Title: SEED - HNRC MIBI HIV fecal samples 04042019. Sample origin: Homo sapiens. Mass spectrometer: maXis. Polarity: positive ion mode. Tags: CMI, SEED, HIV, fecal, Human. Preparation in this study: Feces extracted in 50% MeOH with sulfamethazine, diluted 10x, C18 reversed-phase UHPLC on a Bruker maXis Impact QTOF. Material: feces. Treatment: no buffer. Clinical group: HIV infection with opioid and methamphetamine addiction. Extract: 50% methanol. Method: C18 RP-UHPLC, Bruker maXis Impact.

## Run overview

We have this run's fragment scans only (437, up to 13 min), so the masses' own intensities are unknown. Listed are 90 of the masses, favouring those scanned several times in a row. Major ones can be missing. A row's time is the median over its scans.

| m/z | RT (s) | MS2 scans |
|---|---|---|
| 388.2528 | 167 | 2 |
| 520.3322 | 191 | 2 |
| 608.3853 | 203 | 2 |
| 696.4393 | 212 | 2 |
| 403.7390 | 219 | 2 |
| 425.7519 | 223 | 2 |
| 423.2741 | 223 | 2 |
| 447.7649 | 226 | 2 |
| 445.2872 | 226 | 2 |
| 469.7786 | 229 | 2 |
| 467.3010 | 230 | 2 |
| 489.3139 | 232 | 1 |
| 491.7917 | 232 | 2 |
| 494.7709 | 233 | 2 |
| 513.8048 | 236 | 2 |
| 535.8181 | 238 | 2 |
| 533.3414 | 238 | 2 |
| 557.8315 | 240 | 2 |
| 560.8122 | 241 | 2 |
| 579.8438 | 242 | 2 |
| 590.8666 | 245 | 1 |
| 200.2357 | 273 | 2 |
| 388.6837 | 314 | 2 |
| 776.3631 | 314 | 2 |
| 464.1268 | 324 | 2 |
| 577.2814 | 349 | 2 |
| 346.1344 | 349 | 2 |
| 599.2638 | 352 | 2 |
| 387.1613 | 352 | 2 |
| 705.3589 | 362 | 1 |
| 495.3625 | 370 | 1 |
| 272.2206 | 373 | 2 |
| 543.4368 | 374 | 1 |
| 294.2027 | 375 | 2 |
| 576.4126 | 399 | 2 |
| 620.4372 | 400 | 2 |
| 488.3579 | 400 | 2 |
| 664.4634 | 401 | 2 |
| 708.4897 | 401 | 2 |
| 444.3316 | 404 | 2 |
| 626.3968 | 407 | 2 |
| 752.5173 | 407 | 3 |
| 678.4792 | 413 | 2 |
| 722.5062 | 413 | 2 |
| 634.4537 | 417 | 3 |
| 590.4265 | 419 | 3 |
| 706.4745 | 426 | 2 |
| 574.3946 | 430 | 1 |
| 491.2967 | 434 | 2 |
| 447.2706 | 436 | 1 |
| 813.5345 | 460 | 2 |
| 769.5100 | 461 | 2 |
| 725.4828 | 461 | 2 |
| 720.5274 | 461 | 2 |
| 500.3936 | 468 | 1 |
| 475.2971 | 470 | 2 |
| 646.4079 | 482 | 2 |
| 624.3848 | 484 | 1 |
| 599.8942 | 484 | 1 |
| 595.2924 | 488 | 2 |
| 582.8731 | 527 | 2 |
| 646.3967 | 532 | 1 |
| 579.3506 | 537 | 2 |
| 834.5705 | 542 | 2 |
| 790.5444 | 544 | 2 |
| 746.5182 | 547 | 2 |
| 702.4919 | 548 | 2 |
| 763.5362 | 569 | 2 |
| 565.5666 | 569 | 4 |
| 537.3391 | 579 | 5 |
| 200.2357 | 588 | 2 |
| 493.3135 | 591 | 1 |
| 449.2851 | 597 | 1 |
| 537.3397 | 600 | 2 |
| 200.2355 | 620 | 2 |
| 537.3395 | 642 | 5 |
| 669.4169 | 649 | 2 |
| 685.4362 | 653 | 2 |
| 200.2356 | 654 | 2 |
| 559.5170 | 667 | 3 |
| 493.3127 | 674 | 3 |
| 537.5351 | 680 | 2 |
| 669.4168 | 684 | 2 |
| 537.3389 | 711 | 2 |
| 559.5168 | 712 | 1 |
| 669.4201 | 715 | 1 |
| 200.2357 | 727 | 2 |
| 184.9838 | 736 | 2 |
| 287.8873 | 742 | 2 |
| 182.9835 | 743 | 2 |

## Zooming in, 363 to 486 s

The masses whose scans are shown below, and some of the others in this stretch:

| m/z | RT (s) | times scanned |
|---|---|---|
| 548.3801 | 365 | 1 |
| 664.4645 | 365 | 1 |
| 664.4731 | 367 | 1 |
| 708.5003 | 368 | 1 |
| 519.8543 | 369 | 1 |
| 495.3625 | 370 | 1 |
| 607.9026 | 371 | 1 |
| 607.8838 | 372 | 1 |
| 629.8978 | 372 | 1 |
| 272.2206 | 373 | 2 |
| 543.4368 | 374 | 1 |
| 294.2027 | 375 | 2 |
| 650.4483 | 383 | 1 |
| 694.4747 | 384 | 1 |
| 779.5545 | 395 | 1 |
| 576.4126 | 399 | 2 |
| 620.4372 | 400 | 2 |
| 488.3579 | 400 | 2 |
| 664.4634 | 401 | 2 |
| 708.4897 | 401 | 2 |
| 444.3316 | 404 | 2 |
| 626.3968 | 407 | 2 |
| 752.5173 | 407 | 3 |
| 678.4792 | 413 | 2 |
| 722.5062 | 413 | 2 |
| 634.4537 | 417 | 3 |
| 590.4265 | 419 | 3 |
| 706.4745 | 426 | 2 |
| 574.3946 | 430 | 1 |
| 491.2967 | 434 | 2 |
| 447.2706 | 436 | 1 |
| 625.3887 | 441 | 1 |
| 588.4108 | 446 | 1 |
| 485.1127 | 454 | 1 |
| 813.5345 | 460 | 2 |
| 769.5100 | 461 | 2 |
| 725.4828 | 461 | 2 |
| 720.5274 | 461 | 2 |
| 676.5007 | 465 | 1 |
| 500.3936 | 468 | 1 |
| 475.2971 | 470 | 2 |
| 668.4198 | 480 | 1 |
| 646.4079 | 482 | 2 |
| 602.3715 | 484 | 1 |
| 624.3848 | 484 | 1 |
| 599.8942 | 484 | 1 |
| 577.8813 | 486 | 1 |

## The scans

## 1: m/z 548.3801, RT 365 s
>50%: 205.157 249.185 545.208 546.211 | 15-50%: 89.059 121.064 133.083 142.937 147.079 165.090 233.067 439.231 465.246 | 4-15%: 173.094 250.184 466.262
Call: C28H54NO9+; most likely C28H50O9 as [M+NH4]+. No structure assigned. A better scan would help confirm this. Confidence 0.91.
Annotated peaks: m/z 205.157 C14H21O+; m/z 173.094 C12H13O+; m/z 165.090 C10H13O2+; m/z 147.079 C10H11O+; m/z 133.083 C6H13O3+; m/z 121.064 C8H9O+; m/z 89.059 C4H9O2+

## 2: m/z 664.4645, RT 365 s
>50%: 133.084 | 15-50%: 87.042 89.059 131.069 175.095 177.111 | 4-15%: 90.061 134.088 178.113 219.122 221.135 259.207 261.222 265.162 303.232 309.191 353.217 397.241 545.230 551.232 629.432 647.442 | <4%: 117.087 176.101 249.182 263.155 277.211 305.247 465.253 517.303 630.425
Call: Tentative composition C34H66NO11+. Confidence 0.69.
Annotated peaks: m/z 397.241 C18H37O9+; m/z 265.162 C12H25O6+; m/z 221.135 C10H21O5+; m/z 219.122 C10H19O5+; m/z 177.111 C8H17O4+; m/z 175.095 C8H15O4+; m/z 133.084 C6H13O3+; m/z 131.069 C6H11O3+; m/z 89.059 C4H9O2+; m/z 87.042 C4H7O2+
Ranked candidates for C34H62O11 [M+NH4]+: Oxtoxynol-10, CC(C)(C)CC(C)(C)c1ccc(OCCOCCOCCOCCOCCOCCOCCOCCOCCOCCO)cc1, p=0.35; CCCCCCCCc1ccc(OCCOCCOCCOCCOCCOCCOCCOCCOCCOCCO)cc1, p=0.08; CCCCCCCCc1ccccc1OCCOCCOCCOCCOCCOCCOCCOCCOCCOCCO, p=0.06; CC(C)(C)c1ccc(OCCOCCOCCOCCOCCOCCOCCOCCOCCOCCO)c(C(C)(C)C)c1, p=0.06; CCCCCC(C)(C)c1ccc(OCCOCCOCCOCCOCCOCCOCCOCCOCCOCCO)cc1, p=0.05; not listed, p=0.40

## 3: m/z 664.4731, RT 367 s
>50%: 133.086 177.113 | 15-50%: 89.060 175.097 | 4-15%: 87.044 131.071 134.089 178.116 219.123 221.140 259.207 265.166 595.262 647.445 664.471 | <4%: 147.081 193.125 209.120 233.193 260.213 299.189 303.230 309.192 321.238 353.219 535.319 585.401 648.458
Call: Small ions: 89.060 C4H9O2+, 87.044 C4H7O2+. No confident formula. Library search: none.

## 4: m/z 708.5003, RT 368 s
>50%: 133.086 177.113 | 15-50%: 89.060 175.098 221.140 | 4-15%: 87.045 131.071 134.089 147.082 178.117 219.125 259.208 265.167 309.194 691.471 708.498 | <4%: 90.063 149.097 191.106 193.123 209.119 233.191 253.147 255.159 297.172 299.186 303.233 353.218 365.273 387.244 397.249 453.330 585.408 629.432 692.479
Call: Small ions: 89.060 C4H9O2+, 87.045 C4H7O2+. No confident formula. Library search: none.

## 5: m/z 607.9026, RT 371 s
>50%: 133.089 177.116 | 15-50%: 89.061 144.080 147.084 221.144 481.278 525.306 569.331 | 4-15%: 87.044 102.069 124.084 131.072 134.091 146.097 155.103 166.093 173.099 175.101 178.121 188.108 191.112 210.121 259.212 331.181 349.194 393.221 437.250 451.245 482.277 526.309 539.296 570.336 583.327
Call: Small ions: 144.080 C10H10N+, 87.044 C4H7O2+. No confident formula. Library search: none.

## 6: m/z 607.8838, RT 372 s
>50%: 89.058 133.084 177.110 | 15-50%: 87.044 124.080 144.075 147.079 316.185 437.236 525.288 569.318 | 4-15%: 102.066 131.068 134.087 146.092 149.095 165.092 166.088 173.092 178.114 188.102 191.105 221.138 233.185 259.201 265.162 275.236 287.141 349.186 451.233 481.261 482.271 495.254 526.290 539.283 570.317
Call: Small ions: 89.058 C4H9O2+, 87.044 C4H7O2+. No confident formula. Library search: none.

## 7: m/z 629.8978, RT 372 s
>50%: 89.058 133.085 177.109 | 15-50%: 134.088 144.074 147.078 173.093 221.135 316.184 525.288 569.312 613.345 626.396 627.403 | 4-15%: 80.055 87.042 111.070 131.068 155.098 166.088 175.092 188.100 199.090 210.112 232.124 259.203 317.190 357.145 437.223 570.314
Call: Small ions: 144.074 C5H10N3O2+, 89.058 C4H9O2+. No confident formula. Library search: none.

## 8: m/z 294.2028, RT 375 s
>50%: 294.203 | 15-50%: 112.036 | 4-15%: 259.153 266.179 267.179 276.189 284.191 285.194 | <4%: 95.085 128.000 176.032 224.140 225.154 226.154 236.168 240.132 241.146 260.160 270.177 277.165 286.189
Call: Likely N-Dodecanoyl-N-methylglycine, CCCCCCCCCCCC(=O)N(C)CC(=O)O or a close isomer (C15H29NO3, [M+Na]+). Confidence 0.82. Likely class: Carboxylic acids and derivatives.
Annotated peaks: m/z 294.203 precursor; m/z 276.189 C15H27NNaO2+ loss of H2O; m/z 112.036 C3H7NNaO2+ loss of C12H22O; m/z 95.085 C7H11+ loss of C8H18NNaO3

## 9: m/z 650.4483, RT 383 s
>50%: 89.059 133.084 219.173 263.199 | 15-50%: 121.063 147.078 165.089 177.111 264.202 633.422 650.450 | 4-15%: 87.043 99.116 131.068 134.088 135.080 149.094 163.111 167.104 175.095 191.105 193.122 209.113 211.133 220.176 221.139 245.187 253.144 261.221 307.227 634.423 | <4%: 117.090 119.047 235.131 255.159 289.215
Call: Tentatively CCCCCCCCOc1ccc(COCCOCCOCCOCCOCCOCCOCCOCCOCCO)cc1 or a related isomer (C33H60O11, [M+NH4]+). Confidence 0.51. Likely class: Benzene and substituted derivatives.
Annotated peaks: m/z 263.199 C17H27O2+; m/z 245.187 C17H25O+; m/z 219.173 C15H23O+; m/z 209.113 C12H17O3+; m/z 191.105 C12H15O2+; m/z 177.111 C8H17O4+; m/z 175.095 C8H15O4+; m/z 167.104 C10H15O2+; m/z 165.089 C10H13O2+; m/z 163.111 C11H15O+; m/z 149.094 C10H13O+; m/z 147.078 C10H11O+; m/z 135.080 C9H11O+; m/z 133.084 C6H13O3+; m/z 131.068 C6H11O3+; m/z 121.063 C8H9O+; m/z 99.116 C7H15+; m/z 89.059 C4H9O2+; m/z 87.043 C4H7O2+

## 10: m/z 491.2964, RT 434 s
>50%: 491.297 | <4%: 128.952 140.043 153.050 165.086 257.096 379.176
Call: Tentative composition C26H44NaO7+. A better scan would help confirm this. Confidence 0.89.
Annotated peaks: m/z 491.297 precursor; m/z 257.096 C10H18NaO6+; m/z 165.086 C8H14NaO2+; m/z 153.050 C6H10NaO3+

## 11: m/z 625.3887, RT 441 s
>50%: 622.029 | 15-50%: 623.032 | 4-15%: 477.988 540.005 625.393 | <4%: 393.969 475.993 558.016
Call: Tentative composition C32H58NaO10+. Another ion of the same compound would help confirm this. Much of the strong signal is not assigned to this ion.

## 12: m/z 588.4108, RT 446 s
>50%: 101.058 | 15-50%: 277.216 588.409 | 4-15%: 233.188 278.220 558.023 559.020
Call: C31H58NO9+; most likely C31H54O9 as [M+NH4]+. No structure assigned. A better scan would help confirm this. Confidence 0.92.
Annotated peaks: m/z 588.409 precursor; m/z 233.188 C16H25O+; m/z 101.058 C5H9O2+
Ranked candidates for C31H54O9 [M+NH4]+: CCCCCCCCc1ccc(OCCOCCOCCOCCOCCOCCOCCOC(=O)CC)cc1 (in silico), p=0.16; CCCCCCCCc1ccc(OCCOCCOCCOCCOCCOCCOCCC(=O)OCC)cc1, p=0.04; CCC(=O)OCCOCCOCCOCCOCCOCCOCCOc1ccc(C(C)(C)CC(C)(C)C)cc1 (in silico), p=0.03; not listed, p=0.77

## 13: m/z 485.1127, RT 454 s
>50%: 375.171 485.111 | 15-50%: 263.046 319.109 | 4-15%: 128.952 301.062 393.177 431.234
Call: The ion is C23H21F3N2NaO3S+. Another ion of the same compound would help confirm this.

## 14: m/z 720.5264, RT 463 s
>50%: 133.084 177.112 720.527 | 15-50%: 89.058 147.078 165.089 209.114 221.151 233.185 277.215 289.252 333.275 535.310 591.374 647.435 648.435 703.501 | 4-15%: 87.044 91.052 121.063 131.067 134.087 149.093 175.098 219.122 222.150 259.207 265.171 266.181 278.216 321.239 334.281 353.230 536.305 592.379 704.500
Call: Small ions: 89.058 C4H9O2+, 87.044 C4H7O2+. No confident formula. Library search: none.

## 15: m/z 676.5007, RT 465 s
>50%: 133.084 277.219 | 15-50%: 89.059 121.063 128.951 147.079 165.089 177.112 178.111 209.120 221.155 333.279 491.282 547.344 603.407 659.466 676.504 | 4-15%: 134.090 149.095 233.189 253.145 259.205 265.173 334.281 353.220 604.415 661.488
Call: The ion is C36H70NO10+. Confidence 0.93. Likely class: Benzene and substituted derivatives. A better scan would help confirm this.
Annotated peaks: m/z 659.466 C36H67O10+ loss of NH3; m/z 603.407 C32H59O10+ loss of C4H11N; m/z 547.344 C28H51O10+ loss of C8H19N; m/z 491.282 C24H43O10+ loss of C12H27N; m/z 353.220 C27H29+; m/z 259.205 C18H27O+; m/z 233.189 C16H25O+; m/z 165.089 C10H13O2+; m/z 149.095 C10H13O+; m/z 147.079 C10H11O+; m/z 121.063 C8H9O+

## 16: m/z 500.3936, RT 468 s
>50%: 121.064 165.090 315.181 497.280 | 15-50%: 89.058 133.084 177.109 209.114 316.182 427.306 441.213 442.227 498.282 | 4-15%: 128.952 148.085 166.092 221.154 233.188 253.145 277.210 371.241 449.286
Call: Tentative composition C28H54NO6+. A better scan would help confirm this.

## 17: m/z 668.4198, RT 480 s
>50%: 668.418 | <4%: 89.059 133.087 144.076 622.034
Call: Tentative composition C36H62NO8S+. A better scan would help confirm this. Confidence 0.70.

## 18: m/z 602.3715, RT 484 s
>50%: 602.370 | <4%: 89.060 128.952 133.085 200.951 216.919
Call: Tentative composition C27H56NO13+. A better scan would help confirm this.

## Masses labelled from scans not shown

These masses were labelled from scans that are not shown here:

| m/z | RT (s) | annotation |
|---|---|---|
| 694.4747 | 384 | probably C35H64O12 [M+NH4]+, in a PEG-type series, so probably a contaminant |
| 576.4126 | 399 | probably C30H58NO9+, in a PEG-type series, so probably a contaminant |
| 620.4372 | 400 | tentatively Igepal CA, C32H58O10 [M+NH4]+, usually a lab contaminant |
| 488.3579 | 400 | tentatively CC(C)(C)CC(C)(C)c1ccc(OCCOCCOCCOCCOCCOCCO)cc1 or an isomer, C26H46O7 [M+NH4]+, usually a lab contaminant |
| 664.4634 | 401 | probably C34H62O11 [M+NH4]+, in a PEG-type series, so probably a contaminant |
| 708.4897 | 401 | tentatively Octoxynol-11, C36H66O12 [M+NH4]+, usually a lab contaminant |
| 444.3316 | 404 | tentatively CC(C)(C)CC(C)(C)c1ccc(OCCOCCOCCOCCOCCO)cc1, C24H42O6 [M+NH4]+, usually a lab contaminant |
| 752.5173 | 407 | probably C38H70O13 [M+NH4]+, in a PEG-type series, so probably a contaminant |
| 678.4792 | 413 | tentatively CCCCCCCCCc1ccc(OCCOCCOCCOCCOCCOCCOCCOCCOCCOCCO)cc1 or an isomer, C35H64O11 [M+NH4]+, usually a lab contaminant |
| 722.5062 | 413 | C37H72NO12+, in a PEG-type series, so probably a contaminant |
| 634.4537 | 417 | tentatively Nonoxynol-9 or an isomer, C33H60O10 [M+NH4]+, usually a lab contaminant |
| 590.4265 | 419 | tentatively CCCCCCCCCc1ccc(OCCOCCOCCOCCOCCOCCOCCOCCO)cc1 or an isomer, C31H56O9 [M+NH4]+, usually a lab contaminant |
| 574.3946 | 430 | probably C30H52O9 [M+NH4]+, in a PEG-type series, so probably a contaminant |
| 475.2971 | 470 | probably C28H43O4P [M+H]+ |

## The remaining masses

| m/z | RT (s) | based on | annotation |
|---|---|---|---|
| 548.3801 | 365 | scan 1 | probably C28H50O9 [M+NH4]+ |
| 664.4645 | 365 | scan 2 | tentatively C34H66NO11+ |
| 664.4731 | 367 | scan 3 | unknown |
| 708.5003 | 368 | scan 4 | unknown |
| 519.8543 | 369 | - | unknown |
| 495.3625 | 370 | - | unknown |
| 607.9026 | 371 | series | likely an ethoxylated polymer, in a series 44.026 Da apart in neutral mass |
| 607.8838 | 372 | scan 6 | unknown |
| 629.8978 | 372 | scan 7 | unknown |
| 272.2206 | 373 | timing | probably [M+H]+ of the molecule that gives 294.2027 (likely N-Dodecanoyl-N-methylglycine or an isomer), usually a lab contaminant |
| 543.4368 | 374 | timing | probably [2M+H]+ of the molecule that gives 294.2027 (likely N-Dodecanoyl-N-methylglycine or an isomer), usually a lab contaminant |
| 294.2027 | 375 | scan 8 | likely N-Dodecanoyl-N-methylglycine or an isomer, C15H29NO3 [M+Na]+, usually a lab contaminant |
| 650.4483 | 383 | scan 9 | tentatively CCCCCCCCOc1ccc(COCCOCCOCCOCCOCCOCCOCCOCCOCCO)cc1 or an isomer, C33H60O11 [M+NH4]+, usually a lab contaminant |
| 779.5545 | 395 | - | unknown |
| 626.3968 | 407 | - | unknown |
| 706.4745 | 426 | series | likely an ethoxylated polymer, in a series 44.026 Da apart in neutral mass |
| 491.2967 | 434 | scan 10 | tentatively C26H44NaO7+ |
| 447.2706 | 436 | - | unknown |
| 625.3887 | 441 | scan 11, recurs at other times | tentatively C32H58NaO10+ (the spectrum may be mixed) (perhaps background, or a peak's tail) |
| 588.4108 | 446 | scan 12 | probably C31H54O9 [M+NH4]+ |
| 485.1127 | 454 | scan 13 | probably C23H21F3N2NaO3S+ |
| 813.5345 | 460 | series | likely an ethoxylated polymer, in a series 44.026 Da apart in neutral mass |
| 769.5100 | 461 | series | likely an ethoxylated polymer, in a series 44.026 Da apart in neutral mass |
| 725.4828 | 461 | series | likely an ethoxylated polymer, in a series 44.026 Da apart in neutral mass |
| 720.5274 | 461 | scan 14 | unknown |
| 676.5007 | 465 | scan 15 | probably C36H70NO10+ |
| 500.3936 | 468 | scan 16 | tentatively C28H54NO6+ |
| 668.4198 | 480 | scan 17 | tentatively C36H62NO8S+ |
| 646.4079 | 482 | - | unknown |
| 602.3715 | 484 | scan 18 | tentatively C27H56NO13+ |
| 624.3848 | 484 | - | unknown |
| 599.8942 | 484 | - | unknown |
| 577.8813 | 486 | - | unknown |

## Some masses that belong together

- At 375 s, 3 masses probably come from one molecule, likely N-Dodecanoyl-N-methylglycine or an isomer (C15H29NO3), usually a lab contaminant: 294.2027 [M+Na]+, 272.2206 [M+H]+ and 543.4368 [2M+H]+.